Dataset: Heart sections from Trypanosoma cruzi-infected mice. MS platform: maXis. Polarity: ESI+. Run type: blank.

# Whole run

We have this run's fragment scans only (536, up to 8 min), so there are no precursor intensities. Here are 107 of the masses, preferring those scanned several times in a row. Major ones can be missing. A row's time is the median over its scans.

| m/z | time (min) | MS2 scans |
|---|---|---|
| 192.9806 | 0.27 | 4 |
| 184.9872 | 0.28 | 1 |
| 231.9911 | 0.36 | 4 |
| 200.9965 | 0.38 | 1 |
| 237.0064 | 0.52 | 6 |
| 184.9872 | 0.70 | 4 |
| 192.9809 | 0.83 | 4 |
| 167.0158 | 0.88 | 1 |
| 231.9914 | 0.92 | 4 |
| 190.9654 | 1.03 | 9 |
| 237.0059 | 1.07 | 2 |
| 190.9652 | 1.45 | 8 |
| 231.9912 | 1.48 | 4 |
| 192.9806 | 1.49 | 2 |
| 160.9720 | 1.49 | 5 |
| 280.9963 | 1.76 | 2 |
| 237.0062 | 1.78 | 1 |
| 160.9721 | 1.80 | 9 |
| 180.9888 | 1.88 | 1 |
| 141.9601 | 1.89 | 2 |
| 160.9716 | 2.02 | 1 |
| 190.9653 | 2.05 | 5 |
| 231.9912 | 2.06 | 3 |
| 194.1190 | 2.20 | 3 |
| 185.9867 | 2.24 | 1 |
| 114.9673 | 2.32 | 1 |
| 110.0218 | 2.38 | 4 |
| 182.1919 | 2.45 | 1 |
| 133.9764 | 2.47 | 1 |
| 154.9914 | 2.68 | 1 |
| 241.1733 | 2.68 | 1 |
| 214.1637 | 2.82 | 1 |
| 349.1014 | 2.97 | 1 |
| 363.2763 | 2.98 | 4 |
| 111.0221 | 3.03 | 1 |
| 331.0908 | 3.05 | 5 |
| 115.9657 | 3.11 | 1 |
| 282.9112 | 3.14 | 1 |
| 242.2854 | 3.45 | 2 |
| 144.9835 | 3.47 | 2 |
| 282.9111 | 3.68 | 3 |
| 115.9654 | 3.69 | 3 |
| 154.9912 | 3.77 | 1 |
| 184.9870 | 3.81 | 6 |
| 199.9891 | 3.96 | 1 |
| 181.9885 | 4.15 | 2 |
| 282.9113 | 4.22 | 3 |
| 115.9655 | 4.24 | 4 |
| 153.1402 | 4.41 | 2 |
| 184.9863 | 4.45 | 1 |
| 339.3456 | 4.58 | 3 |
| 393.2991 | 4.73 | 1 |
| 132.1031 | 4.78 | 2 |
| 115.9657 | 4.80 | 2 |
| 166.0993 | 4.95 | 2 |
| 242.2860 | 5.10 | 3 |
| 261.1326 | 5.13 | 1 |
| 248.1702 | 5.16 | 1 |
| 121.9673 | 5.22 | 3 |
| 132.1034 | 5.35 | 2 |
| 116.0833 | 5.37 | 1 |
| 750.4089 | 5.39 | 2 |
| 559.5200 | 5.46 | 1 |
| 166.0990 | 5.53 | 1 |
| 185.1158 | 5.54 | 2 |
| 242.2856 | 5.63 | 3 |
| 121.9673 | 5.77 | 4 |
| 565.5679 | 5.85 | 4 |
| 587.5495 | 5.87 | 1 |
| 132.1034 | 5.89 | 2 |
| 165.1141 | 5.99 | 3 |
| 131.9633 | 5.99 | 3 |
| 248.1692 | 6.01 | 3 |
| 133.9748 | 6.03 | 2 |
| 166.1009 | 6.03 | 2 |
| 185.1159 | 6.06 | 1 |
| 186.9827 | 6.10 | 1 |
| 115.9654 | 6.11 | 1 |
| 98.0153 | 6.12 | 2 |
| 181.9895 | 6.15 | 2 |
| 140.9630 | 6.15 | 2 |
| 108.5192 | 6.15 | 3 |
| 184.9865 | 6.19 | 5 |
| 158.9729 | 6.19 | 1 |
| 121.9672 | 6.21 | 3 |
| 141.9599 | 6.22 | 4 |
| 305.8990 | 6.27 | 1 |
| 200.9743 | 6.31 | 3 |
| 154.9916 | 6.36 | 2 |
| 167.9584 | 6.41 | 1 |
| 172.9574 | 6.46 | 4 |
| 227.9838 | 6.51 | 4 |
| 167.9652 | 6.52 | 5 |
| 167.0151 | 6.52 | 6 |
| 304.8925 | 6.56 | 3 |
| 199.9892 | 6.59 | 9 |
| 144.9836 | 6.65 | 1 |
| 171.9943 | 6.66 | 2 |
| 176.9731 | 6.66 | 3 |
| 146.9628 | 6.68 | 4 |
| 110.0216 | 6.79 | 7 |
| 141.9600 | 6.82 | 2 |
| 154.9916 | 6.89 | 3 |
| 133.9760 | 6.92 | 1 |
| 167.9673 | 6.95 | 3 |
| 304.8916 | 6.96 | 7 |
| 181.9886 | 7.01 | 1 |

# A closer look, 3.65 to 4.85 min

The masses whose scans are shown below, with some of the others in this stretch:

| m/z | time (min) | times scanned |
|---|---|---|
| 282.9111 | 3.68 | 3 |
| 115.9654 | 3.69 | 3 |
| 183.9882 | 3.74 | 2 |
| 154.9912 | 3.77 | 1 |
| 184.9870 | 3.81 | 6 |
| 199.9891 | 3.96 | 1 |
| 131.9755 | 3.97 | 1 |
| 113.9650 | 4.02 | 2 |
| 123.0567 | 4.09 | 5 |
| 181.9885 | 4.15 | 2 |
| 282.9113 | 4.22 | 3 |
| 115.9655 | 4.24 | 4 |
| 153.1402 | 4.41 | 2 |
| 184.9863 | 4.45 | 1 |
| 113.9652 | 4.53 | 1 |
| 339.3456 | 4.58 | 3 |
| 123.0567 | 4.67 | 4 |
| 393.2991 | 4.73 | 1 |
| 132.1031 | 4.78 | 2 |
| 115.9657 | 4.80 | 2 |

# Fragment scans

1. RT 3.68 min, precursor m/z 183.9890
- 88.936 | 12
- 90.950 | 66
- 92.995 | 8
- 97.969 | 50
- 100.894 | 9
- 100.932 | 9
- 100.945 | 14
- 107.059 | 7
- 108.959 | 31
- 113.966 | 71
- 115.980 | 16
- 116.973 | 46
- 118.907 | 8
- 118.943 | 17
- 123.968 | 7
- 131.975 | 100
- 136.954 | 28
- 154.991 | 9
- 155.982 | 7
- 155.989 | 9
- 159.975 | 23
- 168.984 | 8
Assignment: Reads as inorganic or metal-containing ion. Confidence 0.80.

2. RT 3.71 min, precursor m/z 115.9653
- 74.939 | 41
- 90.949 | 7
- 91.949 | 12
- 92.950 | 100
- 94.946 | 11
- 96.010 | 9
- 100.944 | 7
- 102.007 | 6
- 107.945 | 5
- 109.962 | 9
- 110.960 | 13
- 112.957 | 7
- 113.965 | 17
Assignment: Reads as inorganic or metal-containing ion. Confidence 0.80.

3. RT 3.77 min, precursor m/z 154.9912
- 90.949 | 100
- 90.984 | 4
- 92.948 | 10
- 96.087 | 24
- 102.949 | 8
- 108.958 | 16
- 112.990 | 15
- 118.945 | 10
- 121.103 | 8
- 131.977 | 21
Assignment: Reads as inorganic or metal-containing ion. Confidence 0.80.

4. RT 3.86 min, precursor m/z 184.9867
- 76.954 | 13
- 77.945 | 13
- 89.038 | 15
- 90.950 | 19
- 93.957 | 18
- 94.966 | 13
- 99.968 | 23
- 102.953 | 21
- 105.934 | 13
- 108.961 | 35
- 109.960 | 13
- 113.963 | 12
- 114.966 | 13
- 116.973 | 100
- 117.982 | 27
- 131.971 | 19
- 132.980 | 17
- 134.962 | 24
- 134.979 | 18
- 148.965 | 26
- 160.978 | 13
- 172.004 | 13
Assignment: Reads as inorganic or metal-containing ion. This scan alone may not settle the call. Confidence 0.78.

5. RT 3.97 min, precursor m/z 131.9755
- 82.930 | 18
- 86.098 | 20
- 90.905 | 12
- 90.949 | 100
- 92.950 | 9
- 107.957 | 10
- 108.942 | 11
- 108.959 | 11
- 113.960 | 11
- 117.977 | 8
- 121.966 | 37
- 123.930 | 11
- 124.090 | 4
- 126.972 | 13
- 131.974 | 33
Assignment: Reads as inorganic or metal-containing ion. This scan alone may not settle the call. Confidence 0.78.

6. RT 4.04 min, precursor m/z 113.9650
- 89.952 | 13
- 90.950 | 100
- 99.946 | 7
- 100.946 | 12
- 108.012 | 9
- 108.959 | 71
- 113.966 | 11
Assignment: Reads as iron adduct ion (FeC2H4NO+). Confidence 0.96.

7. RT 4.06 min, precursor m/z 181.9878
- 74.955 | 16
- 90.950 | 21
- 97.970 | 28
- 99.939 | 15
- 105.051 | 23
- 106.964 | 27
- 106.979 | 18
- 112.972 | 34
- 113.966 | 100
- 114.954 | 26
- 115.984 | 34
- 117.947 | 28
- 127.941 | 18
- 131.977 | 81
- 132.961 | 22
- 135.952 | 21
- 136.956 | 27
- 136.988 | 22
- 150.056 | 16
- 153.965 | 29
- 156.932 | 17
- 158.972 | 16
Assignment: Reads as inorganic or metal-containing ion. This scan alone may not settle the call. Confidence 0.77.

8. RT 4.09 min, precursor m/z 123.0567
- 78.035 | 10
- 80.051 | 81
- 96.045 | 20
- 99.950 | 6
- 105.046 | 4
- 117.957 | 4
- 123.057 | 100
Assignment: Tentative composition C6H7N2O+. This scan alone may not settle the call.

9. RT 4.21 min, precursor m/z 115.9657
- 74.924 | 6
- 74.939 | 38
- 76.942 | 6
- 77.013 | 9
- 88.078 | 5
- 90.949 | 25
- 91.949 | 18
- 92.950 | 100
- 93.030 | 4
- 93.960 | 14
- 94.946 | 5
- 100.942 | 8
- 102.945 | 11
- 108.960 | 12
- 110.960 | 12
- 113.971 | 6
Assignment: Reads as inorganic or metal-containing ion. Confidence 0.80.

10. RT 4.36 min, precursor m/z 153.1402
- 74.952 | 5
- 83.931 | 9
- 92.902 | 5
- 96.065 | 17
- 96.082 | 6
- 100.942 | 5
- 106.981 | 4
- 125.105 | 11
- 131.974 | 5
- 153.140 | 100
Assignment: Tentative composition C9H17N2+. This scan alone may not settle the call.

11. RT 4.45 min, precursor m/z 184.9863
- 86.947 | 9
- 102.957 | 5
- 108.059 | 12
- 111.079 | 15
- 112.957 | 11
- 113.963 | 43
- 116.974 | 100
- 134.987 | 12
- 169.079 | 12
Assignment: Reads as inorganic or metal-containing ion. This scan alone may not settle the call. Confidence 0.77.

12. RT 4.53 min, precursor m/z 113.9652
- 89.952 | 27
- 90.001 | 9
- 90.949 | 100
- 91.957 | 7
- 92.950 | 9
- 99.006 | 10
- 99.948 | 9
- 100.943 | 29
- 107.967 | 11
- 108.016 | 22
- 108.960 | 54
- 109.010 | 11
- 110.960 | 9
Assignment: Reads as iron adduct ion (FeC2H4NO+). Confidence 0.96.

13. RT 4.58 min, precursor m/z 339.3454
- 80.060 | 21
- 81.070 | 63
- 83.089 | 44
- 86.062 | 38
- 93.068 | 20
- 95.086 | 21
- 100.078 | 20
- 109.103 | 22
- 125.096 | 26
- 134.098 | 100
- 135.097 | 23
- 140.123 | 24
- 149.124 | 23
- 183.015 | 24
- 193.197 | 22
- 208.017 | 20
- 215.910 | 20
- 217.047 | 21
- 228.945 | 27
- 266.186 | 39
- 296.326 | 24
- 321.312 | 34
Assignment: Tentative composition C22H44NO+. The selected precursor is its M+1 isotope peak.

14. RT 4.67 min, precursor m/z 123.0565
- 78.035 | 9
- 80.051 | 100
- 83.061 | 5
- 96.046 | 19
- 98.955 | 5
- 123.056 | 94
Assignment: [M+H]+ of C6H6N2O, probably Nicotinamide, NC(=O)c1cccnc1. Confidence 0.89. Likely class: Pyridines and derivatives.
Assigned peaks:
123.056 C6H7N2O+ (precursor)
96.046 C5H6NO+ (loss of HCN)
80.051 C5H6N+ (loss of HNCO)
78.035 C5H4N+ (loss of CH3NO)
Candidates for C6H6N2O [M+H]+, with the chance of each:
Nicotinamide, NC(=O)c1cccnc1, p=0.89
something else, p=0.11

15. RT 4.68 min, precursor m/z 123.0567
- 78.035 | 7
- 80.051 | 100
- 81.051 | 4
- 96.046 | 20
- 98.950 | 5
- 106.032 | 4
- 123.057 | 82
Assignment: [M+H]+ of C6H6N2O, probably Nicotinamide, NC(=O)c1cccnc1. This scan alone may not settle the call. Confidence 0.84.
Assigned peaks:
123.057 C6H7N2O+ (precursor)
80.051 C5H6N+ (loss of HNCO)
78.035 C5H4N+ (loss of CH3NO)
Candidates for C6H6N2O [M+H]+, with the chance of each:
Nicotinamide, NC(=O)c1cccnc1, p=0.84
something else, p=0.16

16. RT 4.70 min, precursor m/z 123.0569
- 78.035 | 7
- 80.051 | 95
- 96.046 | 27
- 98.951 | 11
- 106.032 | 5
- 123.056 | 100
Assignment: Precursor loses HCN to 96.046, HNCO to 80.051.

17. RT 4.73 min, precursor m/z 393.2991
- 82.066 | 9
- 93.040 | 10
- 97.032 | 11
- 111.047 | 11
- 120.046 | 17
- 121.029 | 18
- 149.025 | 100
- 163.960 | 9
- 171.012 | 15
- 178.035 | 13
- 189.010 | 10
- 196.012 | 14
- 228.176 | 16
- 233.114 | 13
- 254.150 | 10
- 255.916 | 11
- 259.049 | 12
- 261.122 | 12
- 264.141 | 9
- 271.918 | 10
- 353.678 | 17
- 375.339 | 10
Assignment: Tentative composition C22H42NaO4+. This ion alone may not settle the call. Some main peaks are unassigned, so the spectrum may be mixed.

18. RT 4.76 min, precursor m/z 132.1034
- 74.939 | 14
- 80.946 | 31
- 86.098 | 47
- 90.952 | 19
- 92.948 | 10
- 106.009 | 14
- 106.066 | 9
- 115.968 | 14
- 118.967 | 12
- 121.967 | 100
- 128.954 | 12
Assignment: Tentative composition C6H14NO2+. This scan alone may not settle the call. Some main peaks are unassigned, so the spectrum may be mixed.

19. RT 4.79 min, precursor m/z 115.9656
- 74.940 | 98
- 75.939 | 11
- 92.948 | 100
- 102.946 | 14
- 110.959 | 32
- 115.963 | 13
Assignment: Reads as inorganic or metal-containing ion. Confidence 0.80.

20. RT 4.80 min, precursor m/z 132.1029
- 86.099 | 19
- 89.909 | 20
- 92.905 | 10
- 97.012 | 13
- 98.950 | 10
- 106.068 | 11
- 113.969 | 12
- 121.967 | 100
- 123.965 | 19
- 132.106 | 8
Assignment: The ion is C6H14NO2+. This scan alone may not settle the call. Some main peaks are unassigned, so the spectrum may be mixed.

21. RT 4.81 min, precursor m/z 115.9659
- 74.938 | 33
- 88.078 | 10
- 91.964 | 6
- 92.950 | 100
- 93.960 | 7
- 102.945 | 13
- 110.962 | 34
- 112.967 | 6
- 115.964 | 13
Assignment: Reads as inorganic or metal-containing ion. Confidence 0.80.

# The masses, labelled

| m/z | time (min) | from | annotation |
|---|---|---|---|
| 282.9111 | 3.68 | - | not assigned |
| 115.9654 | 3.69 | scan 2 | probably an inorganic or metal-containing ion |
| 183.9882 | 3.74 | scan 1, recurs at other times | probably an inorganic or metal-containing ion (perhaps background, or a peak's tail) |
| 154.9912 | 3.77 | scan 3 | probably an inorganic or metal-containing ion |
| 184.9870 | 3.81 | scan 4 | probably an inorganic or metal-containing ion |
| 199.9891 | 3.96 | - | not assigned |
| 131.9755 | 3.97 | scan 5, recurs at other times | probably an inorganic or metal-containing ion (perhaps background, or a peak's tail) |
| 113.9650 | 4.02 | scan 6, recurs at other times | probably an iron adduct ion (perhaps background, or a peak's tail) |
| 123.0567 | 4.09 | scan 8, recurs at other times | tentatively C6H7N2O+ (perhaps background, or a peak's tail) |
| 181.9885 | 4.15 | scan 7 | probably an inorganic or metal-containing ion |
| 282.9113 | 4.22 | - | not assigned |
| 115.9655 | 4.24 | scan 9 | probably an inorganic or metal-containing ion |
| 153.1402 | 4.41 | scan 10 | tentatively C9H17N2+ |
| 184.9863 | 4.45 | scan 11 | probably an inorganic or metal-containing ion |
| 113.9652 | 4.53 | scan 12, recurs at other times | probably an iron adduct ion (perhaps background, or a peak's tail) |
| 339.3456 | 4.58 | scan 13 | perhaps an isotope peak of C22H44NO+ |
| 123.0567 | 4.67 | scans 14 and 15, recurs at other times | likely Nicotinamide, C6H6N2O [M+H]+ (perhaps background, or a peak's tail) |
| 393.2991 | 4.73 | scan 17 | tentatively C22H42NaO4+ (the spectrum may be mixed) |
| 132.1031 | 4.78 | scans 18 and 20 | tentatively C6H14NO2+ (the spectrum may be mixed) |
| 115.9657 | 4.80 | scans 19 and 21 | probably an inorganic or metal-containing ion |